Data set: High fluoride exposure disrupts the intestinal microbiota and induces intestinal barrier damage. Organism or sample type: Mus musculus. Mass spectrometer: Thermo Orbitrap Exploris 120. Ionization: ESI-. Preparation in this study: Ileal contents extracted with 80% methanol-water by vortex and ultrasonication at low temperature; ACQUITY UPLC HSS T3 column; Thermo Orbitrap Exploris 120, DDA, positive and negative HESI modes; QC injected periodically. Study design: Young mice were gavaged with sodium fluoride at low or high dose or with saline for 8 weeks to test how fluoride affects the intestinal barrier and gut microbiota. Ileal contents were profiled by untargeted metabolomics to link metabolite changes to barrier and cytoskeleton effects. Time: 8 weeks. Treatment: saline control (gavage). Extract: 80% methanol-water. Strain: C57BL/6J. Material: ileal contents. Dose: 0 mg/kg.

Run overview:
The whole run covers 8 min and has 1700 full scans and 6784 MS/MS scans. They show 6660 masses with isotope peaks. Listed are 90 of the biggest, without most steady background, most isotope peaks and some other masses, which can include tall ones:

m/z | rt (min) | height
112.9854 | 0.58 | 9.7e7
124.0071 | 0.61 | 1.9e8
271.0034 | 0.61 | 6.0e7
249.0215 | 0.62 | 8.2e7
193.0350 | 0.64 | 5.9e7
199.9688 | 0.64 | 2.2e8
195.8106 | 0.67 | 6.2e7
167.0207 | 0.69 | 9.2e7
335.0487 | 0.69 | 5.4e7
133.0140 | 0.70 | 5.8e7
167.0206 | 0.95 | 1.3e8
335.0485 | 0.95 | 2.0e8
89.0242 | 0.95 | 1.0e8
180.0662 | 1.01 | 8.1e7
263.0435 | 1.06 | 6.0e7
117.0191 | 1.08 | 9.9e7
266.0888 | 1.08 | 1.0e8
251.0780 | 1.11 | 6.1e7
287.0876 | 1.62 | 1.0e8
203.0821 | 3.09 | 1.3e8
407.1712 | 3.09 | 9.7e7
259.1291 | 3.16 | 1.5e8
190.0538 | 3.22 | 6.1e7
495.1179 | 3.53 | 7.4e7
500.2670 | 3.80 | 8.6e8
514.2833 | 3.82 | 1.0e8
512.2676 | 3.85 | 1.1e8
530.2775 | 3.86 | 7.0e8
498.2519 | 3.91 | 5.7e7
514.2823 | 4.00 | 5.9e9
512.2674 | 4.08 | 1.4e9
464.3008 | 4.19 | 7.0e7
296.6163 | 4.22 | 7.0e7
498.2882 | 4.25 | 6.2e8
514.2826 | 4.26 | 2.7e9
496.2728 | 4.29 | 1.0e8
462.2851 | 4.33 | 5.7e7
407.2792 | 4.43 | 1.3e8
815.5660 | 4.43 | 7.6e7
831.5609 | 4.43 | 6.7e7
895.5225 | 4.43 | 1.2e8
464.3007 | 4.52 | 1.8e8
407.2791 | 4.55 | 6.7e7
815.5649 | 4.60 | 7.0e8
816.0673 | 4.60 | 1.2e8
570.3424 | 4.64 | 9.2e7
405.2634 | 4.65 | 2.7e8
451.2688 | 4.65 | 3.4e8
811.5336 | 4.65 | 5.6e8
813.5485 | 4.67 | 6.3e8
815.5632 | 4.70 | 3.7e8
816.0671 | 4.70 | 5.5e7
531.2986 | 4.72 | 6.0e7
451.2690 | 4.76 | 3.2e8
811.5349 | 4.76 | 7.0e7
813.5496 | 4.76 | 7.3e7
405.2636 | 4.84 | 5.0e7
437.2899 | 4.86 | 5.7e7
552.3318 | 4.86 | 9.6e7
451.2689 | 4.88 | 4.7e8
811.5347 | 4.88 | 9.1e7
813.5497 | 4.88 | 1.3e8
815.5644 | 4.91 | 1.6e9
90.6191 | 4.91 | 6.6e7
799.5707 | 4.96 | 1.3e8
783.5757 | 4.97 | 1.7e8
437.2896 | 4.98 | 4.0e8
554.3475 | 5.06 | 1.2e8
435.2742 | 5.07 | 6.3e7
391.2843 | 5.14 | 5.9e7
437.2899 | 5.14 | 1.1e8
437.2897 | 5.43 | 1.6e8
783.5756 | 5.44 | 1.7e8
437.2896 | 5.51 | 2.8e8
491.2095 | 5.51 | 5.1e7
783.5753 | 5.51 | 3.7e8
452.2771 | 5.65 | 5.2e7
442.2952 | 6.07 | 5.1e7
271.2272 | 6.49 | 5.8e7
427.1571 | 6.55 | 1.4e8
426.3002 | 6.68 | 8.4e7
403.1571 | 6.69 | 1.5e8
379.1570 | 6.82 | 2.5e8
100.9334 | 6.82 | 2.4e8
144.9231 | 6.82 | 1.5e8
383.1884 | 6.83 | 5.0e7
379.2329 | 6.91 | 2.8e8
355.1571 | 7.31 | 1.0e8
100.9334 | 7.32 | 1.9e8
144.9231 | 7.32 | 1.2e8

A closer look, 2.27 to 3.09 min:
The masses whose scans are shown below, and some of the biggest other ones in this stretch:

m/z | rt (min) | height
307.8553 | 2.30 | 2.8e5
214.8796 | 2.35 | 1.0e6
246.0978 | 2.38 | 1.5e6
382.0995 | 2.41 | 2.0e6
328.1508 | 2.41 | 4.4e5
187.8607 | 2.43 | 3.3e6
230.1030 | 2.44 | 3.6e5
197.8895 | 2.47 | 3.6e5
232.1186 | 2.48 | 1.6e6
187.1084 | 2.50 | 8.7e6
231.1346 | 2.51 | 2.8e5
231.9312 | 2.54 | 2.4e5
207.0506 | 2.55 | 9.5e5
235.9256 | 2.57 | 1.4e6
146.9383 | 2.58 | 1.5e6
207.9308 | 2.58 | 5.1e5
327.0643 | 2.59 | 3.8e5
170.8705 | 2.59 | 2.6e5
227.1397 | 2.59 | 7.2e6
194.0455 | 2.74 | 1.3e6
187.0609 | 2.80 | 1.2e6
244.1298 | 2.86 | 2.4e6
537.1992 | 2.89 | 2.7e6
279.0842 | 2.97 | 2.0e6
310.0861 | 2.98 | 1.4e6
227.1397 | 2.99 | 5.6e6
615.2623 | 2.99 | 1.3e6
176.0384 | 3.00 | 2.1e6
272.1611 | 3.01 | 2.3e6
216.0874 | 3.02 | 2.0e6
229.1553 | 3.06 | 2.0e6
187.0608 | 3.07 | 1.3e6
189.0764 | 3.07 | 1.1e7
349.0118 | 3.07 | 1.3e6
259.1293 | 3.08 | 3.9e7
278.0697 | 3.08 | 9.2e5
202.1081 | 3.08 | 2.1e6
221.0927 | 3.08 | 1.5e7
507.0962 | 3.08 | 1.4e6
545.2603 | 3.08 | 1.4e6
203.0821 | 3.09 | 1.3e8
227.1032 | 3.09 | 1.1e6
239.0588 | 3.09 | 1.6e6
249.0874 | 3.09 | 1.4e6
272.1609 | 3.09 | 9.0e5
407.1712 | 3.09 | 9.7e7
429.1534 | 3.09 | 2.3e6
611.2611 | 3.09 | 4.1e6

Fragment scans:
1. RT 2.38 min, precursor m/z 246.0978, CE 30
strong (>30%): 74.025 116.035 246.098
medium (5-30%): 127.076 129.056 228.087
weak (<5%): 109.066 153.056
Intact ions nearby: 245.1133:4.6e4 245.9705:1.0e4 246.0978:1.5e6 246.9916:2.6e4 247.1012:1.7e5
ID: Likely formula C10H17NO6 ([M-H]-, ion C10H16NO6-). Class: Carboxylic acids and derivatives.
Possible structures for C10H17NO6 [M-H]- (probability): O=C(O)CCCCC(O)CC(=O)NCC(=O)O (in silico), p=21% | none of these, p=79%
Peak formulas, by exact mass: 74.025 C2H4NO2- | 109.066 C7H9O- | 116.035 C4H6NO3- | 127.076 C7H11O2- | 129.056 C6H9O3- | 228.087 C10H14NO5- loss of H2O | 246.098 precursor

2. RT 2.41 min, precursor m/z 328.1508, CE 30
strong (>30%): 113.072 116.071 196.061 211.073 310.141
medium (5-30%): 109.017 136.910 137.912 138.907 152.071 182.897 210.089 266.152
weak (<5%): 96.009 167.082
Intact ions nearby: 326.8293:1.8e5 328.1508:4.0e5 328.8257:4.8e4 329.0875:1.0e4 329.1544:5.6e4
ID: Composition C14H22N3O6-; not identified further. Class: Peptidomimetics.
Peak formulas, by exact mass: 96.009 C4H2NO2- | 109.017 C5H3NO2-• | 113.072 C5H9N2O- | 116.071 C5H10NO2- | 152.071 C8H10NO2- | 167.082 C8H11N2O2- | 196.061 C9H10NO4- | 210.089 C9H12N3O3- | 310.141 C14H20N3O5- loss of H2O

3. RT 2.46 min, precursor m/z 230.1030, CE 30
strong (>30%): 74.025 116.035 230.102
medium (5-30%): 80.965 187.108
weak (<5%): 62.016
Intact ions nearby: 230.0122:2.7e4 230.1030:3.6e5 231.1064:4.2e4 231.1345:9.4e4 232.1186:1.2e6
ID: Likely formula C10H17NO5 ([M-H]-, ion C10H16NO5-). Class: Carboxylic acids and derivatives.
Peak formulas, by exact mass: 74.025 C2H4NO2- | 116.035 C4H6NO3- | 230.102 precursor

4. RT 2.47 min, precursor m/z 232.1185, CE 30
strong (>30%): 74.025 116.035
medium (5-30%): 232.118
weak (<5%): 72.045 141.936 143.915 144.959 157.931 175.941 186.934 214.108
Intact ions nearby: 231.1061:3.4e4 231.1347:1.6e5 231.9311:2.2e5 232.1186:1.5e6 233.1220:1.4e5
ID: Likely formula C10H19NO5 ([M-H]-, ion C10H18NO5-). Class: Carboxylic acids and derivatives.
Possible structures for C10H19NO5 [M-H]- (probability): O=C(O)CNC(=O)CC(O)CCCCCO (in silico), p=5% | CC(O)CCCC(O)CC(=O)NCC(=O)O (in silico), p=4% | CCCCC(O)C(O)CC(=O)NCC(=O)O (in silico), p=3% | none of these, p=88%
Peak formulas, by exact mass: 72.045 C3H6NO- | 74.025 C2H4NO2- | 116.035 C4H6NO3- | 214.108 C10H16NO4- loss of H2O | 232.118 precursor

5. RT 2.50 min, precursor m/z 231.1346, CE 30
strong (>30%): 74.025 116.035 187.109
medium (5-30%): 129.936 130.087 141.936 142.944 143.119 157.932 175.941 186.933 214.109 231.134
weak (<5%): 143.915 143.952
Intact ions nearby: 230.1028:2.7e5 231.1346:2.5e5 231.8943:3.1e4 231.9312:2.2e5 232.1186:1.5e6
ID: Likely formula C10H20N2O4 ([M-H]-, ion C10H19N2O4-). Class: Carboxylic acids and derivatives.
Peak formulas, by exact mass: 74.025 C2H4NO2- | 116.035 C4H6NO3- | 130.087 C6H12NO2- | 143.119 C7H15N2O- loss of C3H4O3 | 187.109 C8H15N2O3- loss of C2H4O | 214.109 C10H16NO4- loss of NH3 | 231.134 precursor

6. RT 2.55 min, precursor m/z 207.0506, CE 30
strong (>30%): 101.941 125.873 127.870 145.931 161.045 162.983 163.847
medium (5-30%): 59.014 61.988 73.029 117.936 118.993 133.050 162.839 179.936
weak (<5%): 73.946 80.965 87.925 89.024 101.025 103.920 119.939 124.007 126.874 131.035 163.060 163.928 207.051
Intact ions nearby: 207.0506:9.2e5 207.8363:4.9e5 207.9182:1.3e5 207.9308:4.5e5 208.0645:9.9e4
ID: Composition C7H11O7-; not identified further. Some main peaks are unassigned, so the spectrum may be mixed.

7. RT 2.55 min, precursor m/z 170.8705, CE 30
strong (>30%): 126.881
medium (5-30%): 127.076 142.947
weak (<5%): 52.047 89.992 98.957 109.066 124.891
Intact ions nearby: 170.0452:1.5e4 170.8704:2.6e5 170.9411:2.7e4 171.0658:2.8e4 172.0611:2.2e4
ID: Reads as inorganic or metal-containing ion.

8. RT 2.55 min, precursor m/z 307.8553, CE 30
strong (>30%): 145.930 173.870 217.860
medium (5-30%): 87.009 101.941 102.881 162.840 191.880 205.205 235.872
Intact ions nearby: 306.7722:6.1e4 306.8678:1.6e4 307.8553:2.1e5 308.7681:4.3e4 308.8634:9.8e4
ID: Reads as inorganic or metal-containing ion.

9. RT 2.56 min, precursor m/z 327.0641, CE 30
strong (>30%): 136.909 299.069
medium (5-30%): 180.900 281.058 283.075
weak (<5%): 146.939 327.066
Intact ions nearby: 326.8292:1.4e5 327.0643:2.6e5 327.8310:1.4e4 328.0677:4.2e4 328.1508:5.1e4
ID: Mass differences fit CO to 299.069, CO2 to 283.075.

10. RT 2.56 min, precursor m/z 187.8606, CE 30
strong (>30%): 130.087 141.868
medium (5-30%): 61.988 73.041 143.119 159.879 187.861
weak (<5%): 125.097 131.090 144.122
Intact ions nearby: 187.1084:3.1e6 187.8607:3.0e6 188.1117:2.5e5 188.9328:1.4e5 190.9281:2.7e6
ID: Reads as inorganic or metal-containing ion. The spectrum may be mixed.

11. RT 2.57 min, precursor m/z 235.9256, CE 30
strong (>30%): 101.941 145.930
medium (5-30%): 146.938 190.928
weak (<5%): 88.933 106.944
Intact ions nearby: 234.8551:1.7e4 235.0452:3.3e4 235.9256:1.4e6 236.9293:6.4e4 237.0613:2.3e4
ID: Reads as inorganic or metal-containing ion.

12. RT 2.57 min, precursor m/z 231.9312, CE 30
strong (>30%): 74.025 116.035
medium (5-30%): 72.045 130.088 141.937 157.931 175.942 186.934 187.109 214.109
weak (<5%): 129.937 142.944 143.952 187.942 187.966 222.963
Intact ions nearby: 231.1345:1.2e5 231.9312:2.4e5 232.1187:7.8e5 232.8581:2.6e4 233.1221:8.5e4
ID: Reads as inorganic or metal-containing ion. This scan alone may not settle the call. The spectrum may be mixed.

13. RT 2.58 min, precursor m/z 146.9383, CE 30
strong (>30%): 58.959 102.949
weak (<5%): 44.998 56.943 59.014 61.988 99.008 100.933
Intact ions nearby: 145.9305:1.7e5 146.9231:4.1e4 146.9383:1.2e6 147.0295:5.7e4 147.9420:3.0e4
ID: Probably not a sample metabolite as such: iron adduct ion, FeC2H3O4-.

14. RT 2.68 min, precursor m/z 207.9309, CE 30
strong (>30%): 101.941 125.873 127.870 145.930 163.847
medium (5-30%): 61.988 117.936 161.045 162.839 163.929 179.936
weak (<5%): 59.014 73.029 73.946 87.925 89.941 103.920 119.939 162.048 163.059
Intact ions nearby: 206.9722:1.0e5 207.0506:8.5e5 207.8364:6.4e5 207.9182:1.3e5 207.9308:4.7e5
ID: Reads as inorganic or metal-containing ion. The spectrum may be mixed.

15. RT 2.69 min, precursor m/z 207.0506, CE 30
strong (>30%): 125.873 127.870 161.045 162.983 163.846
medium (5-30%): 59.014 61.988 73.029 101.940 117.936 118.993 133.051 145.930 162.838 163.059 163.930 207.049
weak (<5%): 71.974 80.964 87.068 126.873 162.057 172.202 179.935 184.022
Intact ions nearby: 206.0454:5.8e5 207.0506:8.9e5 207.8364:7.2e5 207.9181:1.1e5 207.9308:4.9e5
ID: Composition C7H11O7-; not identified further. Some main peaks are unassigned, so the spectrum may be mixed.

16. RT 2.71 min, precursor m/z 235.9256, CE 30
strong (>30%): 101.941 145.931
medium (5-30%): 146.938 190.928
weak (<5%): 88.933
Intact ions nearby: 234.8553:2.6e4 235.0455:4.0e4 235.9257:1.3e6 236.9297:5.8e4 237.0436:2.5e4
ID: Reads as inorganic or metal-containing ion.

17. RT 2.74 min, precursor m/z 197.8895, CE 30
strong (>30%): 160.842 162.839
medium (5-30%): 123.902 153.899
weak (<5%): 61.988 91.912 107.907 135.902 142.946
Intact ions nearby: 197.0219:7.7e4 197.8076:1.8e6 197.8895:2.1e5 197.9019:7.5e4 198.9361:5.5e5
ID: Reads as inorganic or metal-containing ion. The spectrum may be mixed.

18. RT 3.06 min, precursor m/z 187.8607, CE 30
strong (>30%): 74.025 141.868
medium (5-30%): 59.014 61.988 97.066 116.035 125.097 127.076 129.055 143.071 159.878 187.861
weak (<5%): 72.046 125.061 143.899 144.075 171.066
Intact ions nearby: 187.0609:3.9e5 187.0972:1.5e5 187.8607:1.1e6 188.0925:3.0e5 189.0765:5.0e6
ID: Reads as inorganic or metal-containing ion. This scan alone may not settle the call.

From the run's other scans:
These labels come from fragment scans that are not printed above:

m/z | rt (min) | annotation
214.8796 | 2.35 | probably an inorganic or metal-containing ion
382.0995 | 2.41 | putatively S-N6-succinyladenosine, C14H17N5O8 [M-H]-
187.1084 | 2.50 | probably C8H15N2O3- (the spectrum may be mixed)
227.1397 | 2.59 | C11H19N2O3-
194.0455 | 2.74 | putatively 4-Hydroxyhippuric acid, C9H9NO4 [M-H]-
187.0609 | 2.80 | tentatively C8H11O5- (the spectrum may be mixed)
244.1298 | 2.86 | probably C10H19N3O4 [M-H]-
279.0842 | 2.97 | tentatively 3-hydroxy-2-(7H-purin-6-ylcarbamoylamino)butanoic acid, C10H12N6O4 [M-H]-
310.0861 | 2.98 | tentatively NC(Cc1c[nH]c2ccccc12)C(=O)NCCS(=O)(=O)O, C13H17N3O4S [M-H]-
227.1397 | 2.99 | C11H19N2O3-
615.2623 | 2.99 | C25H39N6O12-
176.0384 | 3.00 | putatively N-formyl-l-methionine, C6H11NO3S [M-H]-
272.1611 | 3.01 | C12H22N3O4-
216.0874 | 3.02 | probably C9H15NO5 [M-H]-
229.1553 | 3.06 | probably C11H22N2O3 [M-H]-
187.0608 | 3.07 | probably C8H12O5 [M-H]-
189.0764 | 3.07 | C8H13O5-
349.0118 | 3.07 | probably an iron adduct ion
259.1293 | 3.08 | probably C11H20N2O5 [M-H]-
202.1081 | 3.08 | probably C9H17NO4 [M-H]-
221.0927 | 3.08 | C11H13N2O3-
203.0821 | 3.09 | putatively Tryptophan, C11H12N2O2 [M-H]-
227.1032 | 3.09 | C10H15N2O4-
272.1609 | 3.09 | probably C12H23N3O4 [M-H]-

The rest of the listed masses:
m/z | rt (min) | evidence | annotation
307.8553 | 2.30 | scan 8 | probably an inorganic or metal-containing ion
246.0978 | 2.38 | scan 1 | probably C10H17NO6 [M-H]-
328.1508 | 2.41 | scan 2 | C14H22N3O6-
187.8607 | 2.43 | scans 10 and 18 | probably an inorganic or metal-containing ion
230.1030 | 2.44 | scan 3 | probably C10H17NO5 [M-H]-
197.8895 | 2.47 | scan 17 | probably an inorganic or metal-containing ion
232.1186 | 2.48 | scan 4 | probably C10H19NO5 [M-H]-
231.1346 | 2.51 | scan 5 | probably C10H20N2O4 [M-H]-
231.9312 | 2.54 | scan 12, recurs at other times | probably an inorganic or metal-containing ion (perhaps background, or a peak's tail)
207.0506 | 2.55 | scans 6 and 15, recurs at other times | probably C7H11O7- (the spectrum may be mixed) (perhaps background, or a peak's tail)
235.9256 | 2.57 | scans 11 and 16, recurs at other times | probably an inorganic or metal-containing ion (perhaps background, or a peak's tail)
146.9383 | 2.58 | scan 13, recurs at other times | probably an iron adduct ion (perhaps background, or a peak's tail)
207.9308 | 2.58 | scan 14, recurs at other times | probably an inorganic or metal-containing ion (perhaps background, or a peak's tail)
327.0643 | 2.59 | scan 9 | not assigned
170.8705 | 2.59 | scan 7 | probably an inorganic or metal-containing ion
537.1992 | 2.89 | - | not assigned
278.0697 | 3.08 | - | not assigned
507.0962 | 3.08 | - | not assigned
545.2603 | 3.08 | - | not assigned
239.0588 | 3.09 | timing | probably [M+Cl]- of the molecule that gives 203.0821 (putatively Tryptophan)
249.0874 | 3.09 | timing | probably [M+HCOO]- of the molecule that gives 203.0821 (putatively Tryptophan)
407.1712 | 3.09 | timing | probably [2M-H]- of the molecule that gives 203.0821 (putatively Tryptophan)
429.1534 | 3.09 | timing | probably [2M+Na-2H]- of the molecule that gives 203.0821 (putatively Tryptophan)
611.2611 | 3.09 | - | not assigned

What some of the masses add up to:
- At 3.09 min, 5 masses probably come from one molecule, putatively Tryptophan (C11H12N2O2): 203.0821 [M-H]-, 249.0874 [M+HCOO]-, 239.0588 [M+Cl]-, 407.1712 [2M-H]- and 429.1534 [2M+Na-2H]-.